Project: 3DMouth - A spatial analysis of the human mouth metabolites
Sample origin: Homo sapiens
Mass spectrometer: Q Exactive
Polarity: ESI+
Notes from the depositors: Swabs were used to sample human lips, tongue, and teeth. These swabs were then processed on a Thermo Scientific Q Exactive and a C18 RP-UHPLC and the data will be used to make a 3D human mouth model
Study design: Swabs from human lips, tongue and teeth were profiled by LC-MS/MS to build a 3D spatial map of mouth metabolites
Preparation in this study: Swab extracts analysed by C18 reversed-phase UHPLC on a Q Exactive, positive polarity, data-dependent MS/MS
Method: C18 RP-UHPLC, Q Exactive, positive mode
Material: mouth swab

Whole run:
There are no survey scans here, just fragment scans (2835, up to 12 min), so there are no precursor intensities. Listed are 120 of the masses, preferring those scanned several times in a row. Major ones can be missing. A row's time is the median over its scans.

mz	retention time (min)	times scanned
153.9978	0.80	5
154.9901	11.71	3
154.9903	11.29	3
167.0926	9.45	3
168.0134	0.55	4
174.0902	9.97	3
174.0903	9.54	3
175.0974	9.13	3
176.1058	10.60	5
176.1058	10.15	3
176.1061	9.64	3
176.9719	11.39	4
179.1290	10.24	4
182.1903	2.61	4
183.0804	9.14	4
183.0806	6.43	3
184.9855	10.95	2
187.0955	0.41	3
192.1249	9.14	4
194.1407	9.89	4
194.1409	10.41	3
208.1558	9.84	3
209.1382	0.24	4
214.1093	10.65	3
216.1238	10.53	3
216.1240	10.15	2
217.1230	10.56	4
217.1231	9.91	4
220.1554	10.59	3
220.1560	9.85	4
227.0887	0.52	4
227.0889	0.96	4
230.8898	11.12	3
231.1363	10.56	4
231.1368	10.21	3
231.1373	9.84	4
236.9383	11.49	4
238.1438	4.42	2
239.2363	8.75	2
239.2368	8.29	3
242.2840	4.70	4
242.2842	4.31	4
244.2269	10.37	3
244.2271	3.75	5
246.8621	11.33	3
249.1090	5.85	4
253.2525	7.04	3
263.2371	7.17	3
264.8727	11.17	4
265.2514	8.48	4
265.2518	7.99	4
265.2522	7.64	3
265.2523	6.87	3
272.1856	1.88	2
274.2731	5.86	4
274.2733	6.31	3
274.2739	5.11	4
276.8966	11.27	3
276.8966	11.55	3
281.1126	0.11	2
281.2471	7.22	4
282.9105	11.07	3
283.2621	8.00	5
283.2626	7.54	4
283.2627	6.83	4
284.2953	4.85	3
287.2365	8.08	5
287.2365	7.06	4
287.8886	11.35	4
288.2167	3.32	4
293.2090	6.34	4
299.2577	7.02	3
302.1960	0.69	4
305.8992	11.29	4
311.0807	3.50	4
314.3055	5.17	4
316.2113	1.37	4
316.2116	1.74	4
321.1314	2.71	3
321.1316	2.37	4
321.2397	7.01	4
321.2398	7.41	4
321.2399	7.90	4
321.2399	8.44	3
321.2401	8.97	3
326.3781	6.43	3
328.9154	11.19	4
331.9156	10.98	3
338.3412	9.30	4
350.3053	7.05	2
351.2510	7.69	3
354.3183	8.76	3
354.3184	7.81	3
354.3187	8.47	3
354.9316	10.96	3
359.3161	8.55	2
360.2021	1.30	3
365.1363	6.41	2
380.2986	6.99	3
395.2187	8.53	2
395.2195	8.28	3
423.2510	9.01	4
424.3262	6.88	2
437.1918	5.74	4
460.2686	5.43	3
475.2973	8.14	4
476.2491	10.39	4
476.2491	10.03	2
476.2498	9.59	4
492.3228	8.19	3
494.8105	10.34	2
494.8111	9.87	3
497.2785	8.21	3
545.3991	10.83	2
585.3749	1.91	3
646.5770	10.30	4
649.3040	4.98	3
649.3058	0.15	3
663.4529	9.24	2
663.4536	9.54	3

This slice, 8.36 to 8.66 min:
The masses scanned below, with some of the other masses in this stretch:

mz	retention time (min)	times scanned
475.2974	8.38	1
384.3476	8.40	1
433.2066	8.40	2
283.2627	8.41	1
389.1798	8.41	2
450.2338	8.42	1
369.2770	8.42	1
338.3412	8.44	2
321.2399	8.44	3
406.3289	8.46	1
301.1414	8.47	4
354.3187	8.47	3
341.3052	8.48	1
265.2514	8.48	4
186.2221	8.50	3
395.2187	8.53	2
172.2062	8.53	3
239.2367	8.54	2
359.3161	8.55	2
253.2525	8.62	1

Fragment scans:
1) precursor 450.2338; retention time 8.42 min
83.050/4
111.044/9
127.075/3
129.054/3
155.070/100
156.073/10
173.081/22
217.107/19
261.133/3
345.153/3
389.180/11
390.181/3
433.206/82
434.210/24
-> [M+NH4]+ of C20H32O10, probably 1,4,7,14,17,20-hexaoxacyclohexacosane-8,13,21,26-tetrone, O=C1CCCCC(=O)OCCOCCOC(=O)CCCCC(=O)OCCOCCO1. Class: Carboxylic acids and derivatives.
Possible structures for C20H32O10 [M+NH4]+ (probability): 1,4,7,14,17,20-hexaoxacyclohexacosane-8,13,21,26-tetrone, O=C1CCCCC(=O)OCCOCCOC(=O)CCCCC(=O)OCCOCCO1 74%; not listed 26%
Peak formulas, by exact mass: 83.050: C5H7O+; 111.044: C6H7O2+; 155.070: C8H11O3+; 173.081: C8H13O4+; 217.107: C10H17O5+; 389.180: C18H29O9+; 433.206: C20H33O10+

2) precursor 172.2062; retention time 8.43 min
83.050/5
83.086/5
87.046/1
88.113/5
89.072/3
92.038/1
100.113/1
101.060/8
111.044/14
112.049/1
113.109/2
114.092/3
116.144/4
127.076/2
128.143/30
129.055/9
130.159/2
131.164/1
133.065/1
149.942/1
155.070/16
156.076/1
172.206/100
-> Ion formula probably C11H26N+. This scan alone may not settle the call.

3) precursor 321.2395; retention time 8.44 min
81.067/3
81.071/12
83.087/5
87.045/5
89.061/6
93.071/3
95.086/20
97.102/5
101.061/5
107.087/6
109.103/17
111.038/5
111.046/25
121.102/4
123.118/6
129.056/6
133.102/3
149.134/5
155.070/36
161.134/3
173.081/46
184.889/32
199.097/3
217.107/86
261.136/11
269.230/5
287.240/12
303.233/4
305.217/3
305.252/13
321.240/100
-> Ion formula probably C18H34NaO3+. This scan alone may not settle the call.

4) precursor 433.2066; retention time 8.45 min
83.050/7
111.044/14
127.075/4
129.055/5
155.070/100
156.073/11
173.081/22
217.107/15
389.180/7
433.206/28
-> [M+H]+ of C20H32O10; best candidate, uncertain: 1,4,7,14,17,20-hexaoxacyclohexacosane-8,13,21,26-tetrone, O=C1CCCCC(=O)OCCOCCOC(=O)CCCCC(=O)OCCOCCO1. Class: Carboxylic acids and derivatives.
Possible structures for C20H32O10 [M+H]+ (probability): 1,4,7,14,17,20-hexaoxacyclohexacosane-8,13,21,26-tetrone, O=C1CCCCC(=O)OCCOCCOC(=O)CCCCC(=O)OCCOCCO1 67%; not listed 33%
Peak formulas, by exact mass: 83.050: C5H7O+; 111.044: C6H7O2+; 127.075: C7H11O2+; 129.055: C6H9O3+; 155.070: C8H11O3+; 173.081: C8H13O4+; 217.107: C10H17O5+; 389.180: C18H29O9+; 433.206: precursor

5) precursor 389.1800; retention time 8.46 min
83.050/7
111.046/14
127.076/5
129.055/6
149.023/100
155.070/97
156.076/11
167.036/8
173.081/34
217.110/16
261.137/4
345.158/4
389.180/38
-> [M+H]+ of C18H28O9; best candidate, uncertain: 1,4,7,14,17-pentaoxacyclotricosane-8,13,18,23-tetrone, O=C1CCCCC(=O)OCCOC(=O)CCCCC(=O)OCCOCCO1.
Possible structures for C18H28O9 [M+H]+ (probability): 1,4,7,14,17-pentaoxacyclotricosane-8,13,18,23-tetrone, O=C1CCCCC(=O)OCCOC(=O)CCCCC(=O)OCCOCCO1 65%; not listed 35%
Peak formulas, by exact mass: 83.050: C5H7O+; 111.046: C6H7O2+; 127.076: C7H11O2+; 129.055: C6H9O3+; 149.023: C8H5O3+; 155.070: C8H11O3+; 167.036: C8H7O4+; 173.081: C8H13O4+; 217.110: C10H17O5+; 345.158: C16H25O8+; 389.180: precursor

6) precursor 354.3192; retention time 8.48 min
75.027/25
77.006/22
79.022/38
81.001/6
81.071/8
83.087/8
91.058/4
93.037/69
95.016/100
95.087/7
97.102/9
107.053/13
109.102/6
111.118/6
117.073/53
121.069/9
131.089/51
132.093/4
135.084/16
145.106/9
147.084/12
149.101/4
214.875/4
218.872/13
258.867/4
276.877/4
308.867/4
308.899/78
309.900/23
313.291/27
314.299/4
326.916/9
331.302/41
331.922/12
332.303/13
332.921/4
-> By mass alone: 111.118 C8H15+, 109.102 C8H13+, 97.102 C7H13+, 95.087 C7H11+, 83.087 C6H11+, 81.071 C6H9+.

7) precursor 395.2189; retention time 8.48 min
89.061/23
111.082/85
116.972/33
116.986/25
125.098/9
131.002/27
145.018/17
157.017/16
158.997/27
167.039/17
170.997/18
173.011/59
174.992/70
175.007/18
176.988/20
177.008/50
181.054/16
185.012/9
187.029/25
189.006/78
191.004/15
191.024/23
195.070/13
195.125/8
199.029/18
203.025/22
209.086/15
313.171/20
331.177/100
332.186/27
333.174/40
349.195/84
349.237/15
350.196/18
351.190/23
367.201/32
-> Likely metal adduct ion.

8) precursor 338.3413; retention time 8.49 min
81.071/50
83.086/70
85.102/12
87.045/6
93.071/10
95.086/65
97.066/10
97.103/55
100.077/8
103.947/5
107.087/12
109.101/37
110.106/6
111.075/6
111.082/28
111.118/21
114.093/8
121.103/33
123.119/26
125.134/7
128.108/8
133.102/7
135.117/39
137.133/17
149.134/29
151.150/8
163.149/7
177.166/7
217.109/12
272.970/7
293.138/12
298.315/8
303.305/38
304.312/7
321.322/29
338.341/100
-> Likely formula C22H43NO ([M+H]+, ion C22H44NO+). Class: Fatty Acyls.
Peak formulas, by exact mass: 81.071: C6H9+; 83.086: C6H11+; 85.102: C6H13+; 93.071: C7H9+; 95.086: C7H11+; 97.066: C6H9O+; 97.103: C7H13+; 100.077: C5H10NO+; 107.087: C8H11+; 109.101: C8H13+; 111.082: C7H11O+; 111.118: C8H15+; 114.093: C6H12NO+; 121.103: C9H13+; 123.119: C9H15+; 125.134: C9H17+; 128.108: C7H14NO+; 133.102: C10H13+; 135.117: C10H15+; 137.133: C10H17+; 149.134: C11H17+; 151.150: C11H19+; 163.149: C12H19+; 177.166: C13H21+; 298.315: C19H40NO+; 303.305: C22H39+; 338.341: precursor

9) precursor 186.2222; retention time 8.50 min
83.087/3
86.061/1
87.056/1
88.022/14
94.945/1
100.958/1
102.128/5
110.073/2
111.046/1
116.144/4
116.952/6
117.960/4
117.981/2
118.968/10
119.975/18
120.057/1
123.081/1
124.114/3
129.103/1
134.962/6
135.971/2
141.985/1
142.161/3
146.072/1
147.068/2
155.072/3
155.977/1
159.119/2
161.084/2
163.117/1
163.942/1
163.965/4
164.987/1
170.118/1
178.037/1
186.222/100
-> Ion formula probably C12H28N+. This scan alone may not settle the call.

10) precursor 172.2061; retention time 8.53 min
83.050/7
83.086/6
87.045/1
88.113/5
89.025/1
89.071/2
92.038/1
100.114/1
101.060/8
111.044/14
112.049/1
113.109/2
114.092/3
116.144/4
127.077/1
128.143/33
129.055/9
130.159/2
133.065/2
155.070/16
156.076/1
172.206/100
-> Ion formula probably C11H26N+. This scan alone may not settle the call.

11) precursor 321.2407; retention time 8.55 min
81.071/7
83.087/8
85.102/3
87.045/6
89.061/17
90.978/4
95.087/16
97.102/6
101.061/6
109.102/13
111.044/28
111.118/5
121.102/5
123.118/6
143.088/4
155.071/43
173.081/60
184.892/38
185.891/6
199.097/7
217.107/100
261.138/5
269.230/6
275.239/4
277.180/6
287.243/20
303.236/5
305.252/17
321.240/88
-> Ion formula probably C18H34NaO3+. This scan alone may not settle the call.

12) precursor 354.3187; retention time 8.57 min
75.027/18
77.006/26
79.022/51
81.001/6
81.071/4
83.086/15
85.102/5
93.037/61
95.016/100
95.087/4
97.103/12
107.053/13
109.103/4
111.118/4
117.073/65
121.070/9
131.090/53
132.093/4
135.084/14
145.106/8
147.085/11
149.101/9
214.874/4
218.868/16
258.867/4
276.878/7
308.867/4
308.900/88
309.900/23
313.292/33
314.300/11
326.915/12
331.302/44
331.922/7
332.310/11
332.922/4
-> By mass alone: 97.103 C7H13+, 85.102 C6H13+, 83.086 C6H11+.

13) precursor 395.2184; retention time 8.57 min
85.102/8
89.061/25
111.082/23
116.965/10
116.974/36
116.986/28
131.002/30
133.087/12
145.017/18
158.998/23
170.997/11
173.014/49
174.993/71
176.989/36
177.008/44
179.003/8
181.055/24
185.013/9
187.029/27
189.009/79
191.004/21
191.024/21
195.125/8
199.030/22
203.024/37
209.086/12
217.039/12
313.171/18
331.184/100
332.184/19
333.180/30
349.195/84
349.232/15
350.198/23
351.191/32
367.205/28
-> By mass alone: 111.082 C7H11O+, 89.061 C4H9O2+, 85.102 C6H13+. Possible markers: 89.061 (polyethylene glycol unit).

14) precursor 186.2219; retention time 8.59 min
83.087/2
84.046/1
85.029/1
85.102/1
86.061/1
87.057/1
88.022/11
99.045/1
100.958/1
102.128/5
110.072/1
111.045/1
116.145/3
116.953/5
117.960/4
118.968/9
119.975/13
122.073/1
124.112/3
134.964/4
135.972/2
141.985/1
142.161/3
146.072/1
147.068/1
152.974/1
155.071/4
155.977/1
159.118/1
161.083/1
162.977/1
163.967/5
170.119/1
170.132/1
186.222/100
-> Ion formula probably C12H28N+. This scan alone may not settle the call.

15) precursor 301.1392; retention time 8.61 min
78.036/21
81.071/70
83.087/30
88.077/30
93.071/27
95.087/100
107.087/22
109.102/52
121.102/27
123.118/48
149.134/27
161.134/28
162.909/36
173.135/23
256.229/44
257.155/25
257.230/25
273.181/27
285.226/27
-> By mass alone: 149.134 C11H17+, 123.118 C9H15+, 121.102 C9H13+, 109.102 C8H13+, 107.087 C8H11+, 95.087 C7H11+, 93.071 C7H9+, 88.077 C4H10NO+, 83.087 C6H11+, 81.071 C6H9+. Tentative formulas, best first: C13H21N2O6+ 0.24; C17H21N2OS+ 0.20.

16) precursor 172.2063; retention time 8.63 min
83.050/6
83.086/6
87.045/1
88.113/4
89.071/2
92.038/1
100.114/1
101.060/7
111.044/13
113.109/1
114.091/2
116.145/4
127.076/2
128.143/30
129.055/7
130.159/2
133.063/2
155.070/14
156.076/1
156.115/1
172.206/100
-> Ion formula probably C11H26N+. This scan alone may not settle the call.

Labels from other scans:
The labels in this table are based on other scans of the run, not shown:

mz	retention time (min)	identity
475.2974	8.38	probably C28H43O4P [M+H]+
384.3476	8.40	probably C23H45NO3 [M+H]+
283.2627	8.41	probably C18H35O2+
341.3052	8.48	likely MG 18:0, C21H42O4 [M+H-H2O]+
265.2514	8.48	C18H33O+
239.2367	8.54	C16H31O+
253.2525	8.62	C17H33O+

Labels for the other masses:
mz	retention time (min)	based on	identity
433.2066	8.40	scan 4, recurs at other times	tentatively 1,4,7,14,17,20-hexaoxacyclohexacosane-8,13,21,26-tetrone, C20H32O10 [M+H]+, usually a lab contaminant (perhaps background, or a peak's tail)
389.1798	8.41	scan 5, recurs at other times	tentatively 1,4,7,14,17-pentaoxacyclotricosane-8,13,18,23-tetrone, C18H28O9 [M+H]+, usually a lab contaminant (perhaps background, or a peak's tail)
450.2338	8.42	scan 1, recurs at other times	likely 1,4,7,14,17,20-hexaoxacyclohexacosane-8,13,21,26-tetrone, C20H32O10 [M+NH4]+, usually a lab contaminant (perhaps background, or a peak's tail)
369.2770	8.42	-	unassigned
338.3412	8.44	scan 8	probably C22H43NO [M+H]+
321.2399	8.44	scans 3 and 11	tentatively C18H34NaO3+
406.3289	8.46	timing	probably [M+Na]+ of the molecule that gives 384.3476 (C23H45NO3)
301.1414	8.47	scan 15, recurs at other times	unassigned (perhaps background, or a peak's tail)
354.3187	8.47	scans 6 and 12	unassigned
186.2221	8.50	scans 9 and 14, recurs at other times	tentatively C12H28N+ (perhaps background, or a peak's tail)
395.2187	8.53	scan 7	probably a metal adduct ion
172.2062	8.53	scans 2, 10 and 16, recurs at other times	tentatively C11H26N+ (perhaps background, or a peak's tail)
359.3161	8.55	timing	probably [M+H]+ of the molecule that gives 341.3052 (likely MG 18:0)

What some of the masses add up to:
- At 8.40 min, 2 masses probably come from one molecule, C23H45NO3: 384.3476 [M+H]+ and 406.3289 [M+Na]+.
- At 8.48 min, 2 masses probably come from one molecule, likely MG 18:0 (C21H42O4): 341.3052 [M+H-H2O]+ and 359.3161 [M+H]+.